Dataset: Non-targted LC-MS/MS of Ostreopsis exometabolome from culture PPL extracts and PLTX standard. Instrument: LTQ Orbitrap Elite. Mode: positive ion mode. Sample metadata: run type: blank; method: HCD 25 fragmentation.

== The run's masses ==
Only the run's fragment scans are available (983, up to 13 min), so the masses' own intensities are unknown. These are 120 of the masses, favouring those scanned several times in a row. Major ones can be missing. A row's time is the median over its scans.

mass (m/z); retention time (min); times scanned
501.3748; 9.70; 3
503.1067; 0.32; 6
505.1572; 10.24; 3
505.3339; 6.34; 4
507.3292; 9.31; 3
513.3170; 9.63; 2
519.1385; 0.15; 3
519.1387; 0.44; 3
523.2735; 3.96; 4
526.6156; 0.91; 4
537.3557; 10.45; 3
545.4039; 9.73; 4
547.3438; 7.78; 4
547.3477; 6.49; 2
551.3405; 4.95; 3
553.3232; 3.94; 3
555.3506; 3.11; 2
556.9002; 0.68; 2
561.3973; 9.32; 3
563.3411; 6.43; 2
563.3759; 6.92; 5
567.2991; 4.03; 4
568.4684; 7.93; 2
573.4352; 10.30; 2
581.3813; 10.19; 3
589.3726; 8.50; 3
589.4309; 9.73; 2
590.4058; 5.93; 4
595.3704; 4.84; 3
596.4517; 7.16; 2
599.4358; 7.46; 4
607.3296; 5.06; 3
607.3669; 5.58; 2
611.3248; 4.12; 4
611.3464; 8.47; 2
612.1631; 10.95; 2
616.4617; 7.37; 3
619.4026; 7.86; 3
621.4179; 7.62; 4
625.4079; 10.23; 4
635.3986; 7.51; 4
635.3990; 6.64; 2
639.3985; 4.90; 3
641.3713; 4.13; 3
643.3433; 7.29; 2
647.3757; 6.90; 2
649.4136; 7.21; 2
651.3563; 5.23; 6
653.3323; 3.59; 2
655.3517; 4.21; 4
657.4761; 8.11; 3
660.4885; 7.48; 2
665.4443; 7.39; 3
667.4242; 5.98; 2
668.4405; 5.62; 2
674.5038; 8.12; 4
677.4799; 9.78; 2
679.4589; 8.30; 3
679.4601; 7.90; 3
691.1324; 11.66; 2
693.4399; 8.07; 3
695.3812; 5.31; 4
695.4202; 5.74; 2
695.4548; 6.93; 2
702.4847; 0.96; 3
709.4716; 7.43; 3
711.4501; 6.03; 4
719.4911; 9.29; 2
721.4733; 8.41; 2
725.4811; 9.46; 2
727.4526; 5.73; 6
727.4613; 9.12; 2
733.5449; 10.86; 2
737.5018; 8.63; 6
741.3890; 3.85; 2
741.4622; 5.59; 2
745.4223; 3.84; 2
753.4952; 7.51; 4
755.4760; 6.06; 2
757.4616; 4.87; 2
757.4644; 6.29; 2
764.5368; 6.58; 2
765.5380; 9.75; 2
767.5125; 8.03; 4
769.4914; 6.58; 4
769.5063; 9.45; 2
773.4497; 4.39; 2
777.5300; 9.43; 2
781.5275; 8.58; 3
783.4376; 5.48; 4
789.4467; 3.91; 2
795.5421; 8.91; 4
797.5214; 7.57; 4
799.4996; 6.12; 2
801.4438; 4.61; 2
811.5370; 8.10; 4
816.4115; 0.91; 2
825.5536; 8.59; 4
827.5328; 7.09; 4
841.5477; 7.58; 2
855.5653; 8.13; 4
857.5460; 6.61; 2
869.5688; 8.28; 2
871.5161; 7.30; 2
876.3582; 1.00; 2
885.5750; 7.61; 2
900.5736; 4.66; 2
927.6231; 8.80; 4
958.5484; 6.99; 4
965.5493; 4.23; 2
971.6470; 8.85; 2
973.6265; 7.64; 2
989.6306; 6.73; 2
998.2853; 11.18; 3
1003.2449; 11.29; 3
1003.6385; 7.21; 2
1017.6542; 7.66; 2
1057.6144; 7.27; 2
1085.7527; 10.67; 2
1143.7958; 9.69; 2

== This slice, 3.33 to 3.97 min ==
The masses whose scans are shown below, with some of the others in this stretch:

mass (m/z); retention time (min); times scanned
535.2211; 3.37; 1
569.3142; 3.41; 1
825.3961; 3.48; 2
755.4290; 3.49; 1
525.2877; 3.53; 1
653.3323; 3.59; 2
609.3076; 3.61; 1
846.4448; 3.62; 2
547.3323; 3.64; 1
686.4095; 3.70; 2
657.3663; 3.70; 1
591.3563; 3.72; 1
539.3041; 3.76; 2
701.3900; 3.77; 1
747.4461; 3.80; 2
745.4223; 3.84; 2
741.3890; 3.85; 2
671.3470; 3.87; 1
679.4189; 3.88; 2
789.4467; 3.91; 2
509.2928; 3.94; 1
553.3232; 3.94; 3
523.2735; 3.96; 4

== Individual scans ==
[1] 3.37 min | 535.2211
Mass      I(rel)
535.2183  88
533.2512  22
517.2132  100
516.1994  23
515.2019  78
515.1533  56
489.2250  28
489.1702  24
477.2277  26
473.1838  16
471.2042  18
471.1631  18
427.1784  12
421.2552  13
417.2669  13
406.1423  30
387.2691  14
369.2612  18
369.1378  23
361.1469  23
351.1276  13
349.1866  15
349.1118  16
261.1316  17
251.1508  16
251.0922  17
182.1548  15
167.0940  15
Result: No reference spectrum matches. No formula scored well. Precursor loses CH2O2 + H2O to 471.2042.

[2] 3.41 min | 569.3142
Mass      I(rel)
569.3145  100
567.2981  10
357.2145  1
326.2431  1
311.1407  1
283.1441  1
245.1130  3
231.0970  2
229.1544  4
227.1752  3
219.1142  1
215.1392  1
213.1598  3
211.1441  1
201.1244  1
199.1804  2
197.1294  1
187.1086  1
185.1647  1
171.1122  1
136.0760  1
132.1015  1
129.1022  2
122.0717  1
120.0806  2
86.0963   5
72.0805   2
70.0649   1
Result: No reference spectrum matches. No formula scored well. Low-mass fragments fit 136.0760 C8H10NO+, 129.1022 C6H13N2O+, 120.0806 C8H10N+, 86.0963 C5H12N+, 72.0805 C4H10N+, 70.0649 C4H8N+. Often a marker: 120.0806 (phenylalanine immonium), 86.0963 (leucine or isoleucine immonium); isomers are possible.

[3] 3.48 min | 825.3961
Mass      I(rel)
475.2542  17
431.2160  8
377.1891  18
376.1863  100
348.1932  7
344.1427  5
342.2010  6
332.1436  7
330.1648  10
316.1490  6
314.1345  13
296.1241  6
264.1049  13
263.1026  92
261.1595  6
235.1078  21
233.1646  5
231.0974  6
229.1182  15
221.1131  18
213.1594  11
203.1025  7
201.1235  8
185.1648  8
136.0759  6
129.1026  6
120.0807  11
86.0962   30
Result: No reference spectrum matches. No formula scored well. Low-mass fragments fit 136.0759 C8H10NO+, 129.1026 C6H13N2O+, 120.0807 C8H10N+, 86.0962 C5H12N+. Often a marker: 86.0962 (leucine or isoleucine immonium); isomers are possible.

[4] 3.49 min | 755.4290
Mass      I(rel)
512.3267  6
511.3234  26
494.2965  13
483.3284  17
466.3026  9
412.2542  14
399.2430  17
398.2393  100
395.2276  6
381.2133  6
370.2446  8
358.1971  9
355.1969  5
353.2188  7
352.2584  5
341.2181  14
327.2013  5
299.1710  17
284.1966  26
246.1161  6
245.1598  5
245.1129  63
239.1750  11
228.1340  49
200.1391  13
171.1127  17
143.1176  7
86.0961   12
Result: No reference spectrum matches. No formula scored well. Low-mass fragments fit 171.1127 C8H15N2O2+, 143.1176 C7H15N2O+, 86.0961 C5H12N+.

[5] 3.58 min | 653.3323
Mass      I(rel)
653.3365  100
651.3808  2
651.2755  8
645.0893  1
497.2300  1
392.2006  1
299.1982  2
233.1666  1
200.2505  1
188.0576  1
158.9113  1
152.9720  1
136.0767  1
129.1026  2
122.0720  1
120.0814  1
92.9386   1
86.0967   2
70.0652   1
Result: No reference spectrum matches. No formula scored well. Low-mass fragments fit 129.1026 C6H13N2O+, 86.0967 C5H12N+, 70.0652 C4H8N+. Often a marker: 86.0967 (leucine or isoleucine immonium); isomers are possible.

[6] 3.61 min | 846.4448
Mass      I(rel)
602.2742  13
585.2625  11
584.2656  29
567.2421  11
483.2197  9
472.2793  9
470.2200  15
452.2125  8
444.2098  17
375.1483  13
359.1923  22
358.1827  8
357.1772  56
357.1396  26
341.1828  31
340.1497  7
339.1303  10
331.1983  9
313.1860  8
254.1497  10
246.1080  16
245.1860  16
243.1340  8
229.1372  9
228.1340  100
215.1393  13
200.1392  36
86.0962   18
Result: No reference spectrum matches. No formula scored well. Low-mass fragments fit 86.0962 C5H12N+. Often a marker: 86.0962 (leucine or isoleucine immonium); isomers are possible.

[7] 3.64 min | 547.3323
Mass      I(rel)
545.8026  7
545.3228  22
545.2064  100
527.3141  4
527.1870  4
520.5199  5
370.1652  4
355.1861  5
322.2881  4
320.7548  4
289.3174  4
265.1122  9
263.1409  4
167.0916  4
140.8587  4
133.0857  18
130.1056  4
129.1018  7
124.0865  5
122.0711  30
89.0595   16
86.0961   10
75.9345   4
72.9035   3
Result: Best ion formula, uncertain: C24H51O13+. Another ion of the same compound would help confirm this.

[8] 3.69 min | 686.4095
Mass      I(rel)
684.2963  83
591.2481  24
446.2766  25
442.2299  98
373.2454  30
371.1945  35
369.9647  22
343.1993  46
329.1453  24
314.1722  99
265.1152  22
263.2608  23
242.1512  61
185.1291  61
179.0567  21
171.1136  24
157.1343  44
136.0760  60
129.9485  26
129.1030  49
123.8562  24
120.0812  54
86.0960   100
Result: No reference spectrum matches. No formula scored well. Low-mass fragments fit 136.0760 C8H10NO+, 120.0812 C8H10N+, 86.0960 C5H12N+. Often a marker: 136.0760 (tyrosine immonium), 120.0812 (phenylalanine immonium), 86.0960 (leucine or isoleucine immonium); isomers are possible.

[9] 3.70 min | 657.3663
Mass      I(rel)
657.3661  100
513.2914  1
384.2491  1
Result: [M+Na]+ of C28H58O15, probably HO-PEG14-OH, OCCOCCOCCOCCOCCOCCOCCOCCOCCOCCOCCOCCOCCOCCO. Another ion of the same compound would help confirm this.
Peak assignments:
513.2914 C23H45O12+
657.3661 C28H58NaO15+ (precursor)

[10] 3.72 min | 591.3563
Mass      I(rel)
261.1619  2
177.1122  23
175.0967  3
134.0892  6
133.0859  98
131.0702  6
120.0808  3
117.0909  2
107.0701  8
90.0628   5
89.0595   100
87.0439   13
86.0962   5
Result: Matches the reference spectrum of HO-PEG13-OH. Formula C26H54O14, ion [M+H]+, structure OCCOCCOCCOCCOCCOCCOCCOCCOCCOCCOCCOCCOCCO.
Peak assignments:
87.0439 C4H7O2+
89.0595 C4H9O2+
117.0909 C6H13O2+
131.0702 C6H11O3+
133.0859 C6H13O3+
175.0967 C8H15O4+
177.1122 C8H17O4+

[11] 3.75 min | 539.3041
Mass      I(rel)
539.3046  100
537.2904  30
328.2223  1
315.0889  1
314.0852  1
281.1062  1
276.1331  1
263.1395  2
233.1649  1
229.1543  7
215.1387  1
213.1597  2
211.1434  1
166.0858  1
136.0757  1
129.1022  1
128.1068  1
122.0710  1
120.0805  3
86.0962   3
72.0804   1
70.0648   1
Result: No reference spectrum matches. No formula scored well. Low-mass fragments fit 120.0805 C8H10N+, 86.0962 C5H12N+.

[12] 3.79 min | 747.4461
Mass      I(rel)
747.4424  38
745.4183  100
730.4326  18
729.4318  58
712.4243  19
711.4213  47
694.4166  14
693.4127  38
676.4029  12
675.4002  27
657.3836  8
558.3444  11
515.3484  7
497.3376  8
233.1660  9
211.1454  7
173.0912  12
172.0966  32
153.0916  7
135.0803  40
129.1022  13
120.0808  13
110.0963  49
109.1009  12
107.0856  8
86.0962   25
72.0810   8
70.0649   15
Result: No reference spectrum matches. No formula scored well. Precursor loses H2O to 729.4318, 2 H2O to 711.4213, 3 H2O to 693.4127. Low-mass fragments fit 173.0912 C7H13N2O3+, 172.0966 C8H14NO3+, 153.0916 C9H13O2+, 135.0803 C9H11O+, 129.1022 C6H13N2O+, 120.0808 C8H10N+, 110.0963 C7H12N+, 109.1009 C8H13+, 107.0856 C8H11+, 86.0962 C5H12N+, 72.0810 C4H10N+, 70.0649 C4H8N+. Often a marker: 86.0962 (leucine or isoleucine immonium); isomers are possible.

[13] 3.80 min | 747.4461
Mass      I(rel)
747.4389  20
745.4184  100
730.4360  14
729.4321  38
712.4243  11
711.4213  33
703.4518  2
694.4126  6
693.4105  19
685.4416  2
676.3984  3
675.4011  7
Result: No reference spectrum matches. No formula scored well. Precursor loses H2O to 729.4321, 2 H2O to 711.4213.

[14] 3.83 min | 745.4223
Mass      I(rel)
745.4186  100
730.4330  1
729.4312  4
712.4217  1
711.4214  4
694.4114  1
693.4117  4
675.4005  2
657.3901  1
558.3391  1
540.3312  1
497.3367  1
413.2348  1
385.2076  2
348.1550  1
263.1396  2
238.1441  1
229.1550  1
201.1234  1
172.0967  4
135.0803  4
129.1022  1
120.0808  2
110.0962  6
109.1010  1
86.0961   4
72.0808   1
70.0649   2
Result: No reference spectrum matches. No formula scored well. Low-mass fragments fit 172.0967 C8H14NO3+, 135.0803 C9H11O+, 129.1022 C6H13N2O+, 120.0808 C8H10N+, 110.0962 C7H12N+, 109.1010 C8H13+, 86.0961 C5H12N+, 72.0808 C4H10N+, 70.0649 C4H8N+. Often a marker: 120.0808 (phenylalanine immonium), 86.0961 (leucine or isoleucine immonium), 70.0649 (proline immonium); isomers are possible.

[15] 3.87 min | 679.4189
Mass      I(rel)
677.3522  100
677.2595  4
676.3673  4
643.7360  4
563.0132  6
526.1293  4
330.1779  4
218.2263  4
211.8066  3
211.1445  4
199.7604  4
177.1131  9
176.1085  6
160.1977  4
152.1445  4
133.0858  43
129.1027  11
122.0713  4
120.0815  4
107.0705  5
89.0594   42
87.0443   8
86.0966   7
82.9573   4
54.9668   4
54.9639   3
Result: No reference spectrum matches. No formula scored well. Low-mass fragments fit 133.0858 C6H13O3+, 129.1027 C6H13N2O+, 107.0705 C4H11O3+, 89.0594 C4H9O2+, 87.0443 C4H7O2+, 86.0966 C5H12N+. Often a marker: 133.0858 (polyethylene glycol unit), 89.0594 (polyethylene glycol unit); isomers are possible.

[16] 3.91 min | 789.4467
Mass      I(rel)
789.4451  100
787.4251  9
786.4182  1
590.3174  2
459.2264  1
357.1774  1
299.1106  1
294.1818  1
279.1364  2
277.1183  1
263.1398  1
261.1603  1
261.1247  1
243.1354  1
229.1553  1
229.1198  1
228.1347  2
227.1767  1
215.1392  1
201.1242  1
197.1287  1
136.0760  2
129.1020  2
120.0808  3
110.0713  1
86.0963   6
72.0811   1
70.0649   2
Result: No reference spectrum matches. No formula scored well. Low-mass fragments fit 136.0760 C8H10NO+, 129.1020 C6H13N2O+, 120.0808 C8H10N+, 86.0963 C5H12N+, 72.0811 C4H10N+, 70.0649 C4H8N+. Often a marker: 136.0760 (tyrosine immonium), 120.0808 (phenylalanine immonium), 86.0963 (leucine or isoleucine immonium); isomers are possible.

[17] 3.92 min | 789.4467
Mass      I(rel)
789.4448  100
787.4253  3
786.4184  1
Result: Best ion formula, uncertain: C34H70NaO18+. Another ion of the same compound would help confirm this.

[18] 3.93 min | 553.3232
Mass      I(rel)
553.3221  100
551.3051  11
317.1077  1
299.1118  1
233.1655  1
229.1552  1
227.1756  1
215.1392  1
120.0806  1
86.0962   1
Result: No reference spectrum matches. Ranked ion formulas (unconfirmed): C27H45N4O8+ 0.14. Low-mass fragments fit 120.0806 C8H10N+, 86.0962 C5H12N+.

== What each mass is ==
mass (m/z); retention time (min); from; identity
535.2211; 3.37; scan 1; no label
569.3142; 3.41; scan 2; no label
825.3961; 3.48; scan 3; no label
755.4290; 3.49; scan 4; no label
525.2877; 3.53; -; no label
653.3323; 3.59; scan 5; no label
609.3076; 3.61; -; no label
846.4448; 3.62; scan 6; no label
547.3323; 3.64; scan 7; tentatively C24H51O13+
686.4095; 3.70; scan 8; no label
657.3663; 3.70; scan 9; likely HO-PEG14-OH, C28H58O15 [M+Na]+, usually a lab contaminant
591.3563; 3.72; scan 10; putatively HO-PEG13-OH, C26H54O14 [M+H]+, usually a lab contaminant
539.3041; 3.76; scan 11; no label
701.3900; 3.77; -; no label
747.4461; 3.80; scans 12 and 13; no label
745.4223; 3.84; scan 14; no label
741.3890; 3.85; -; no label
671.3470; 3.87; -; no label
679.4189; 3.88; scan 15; no label
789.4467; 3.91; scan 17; tentatively C34H70NaO18+
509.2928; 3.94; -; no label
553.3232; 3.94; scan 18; no label
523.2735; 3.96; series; probably a PEG-type polymer or detergent, one of a series 44.026 Da apart in neutral mass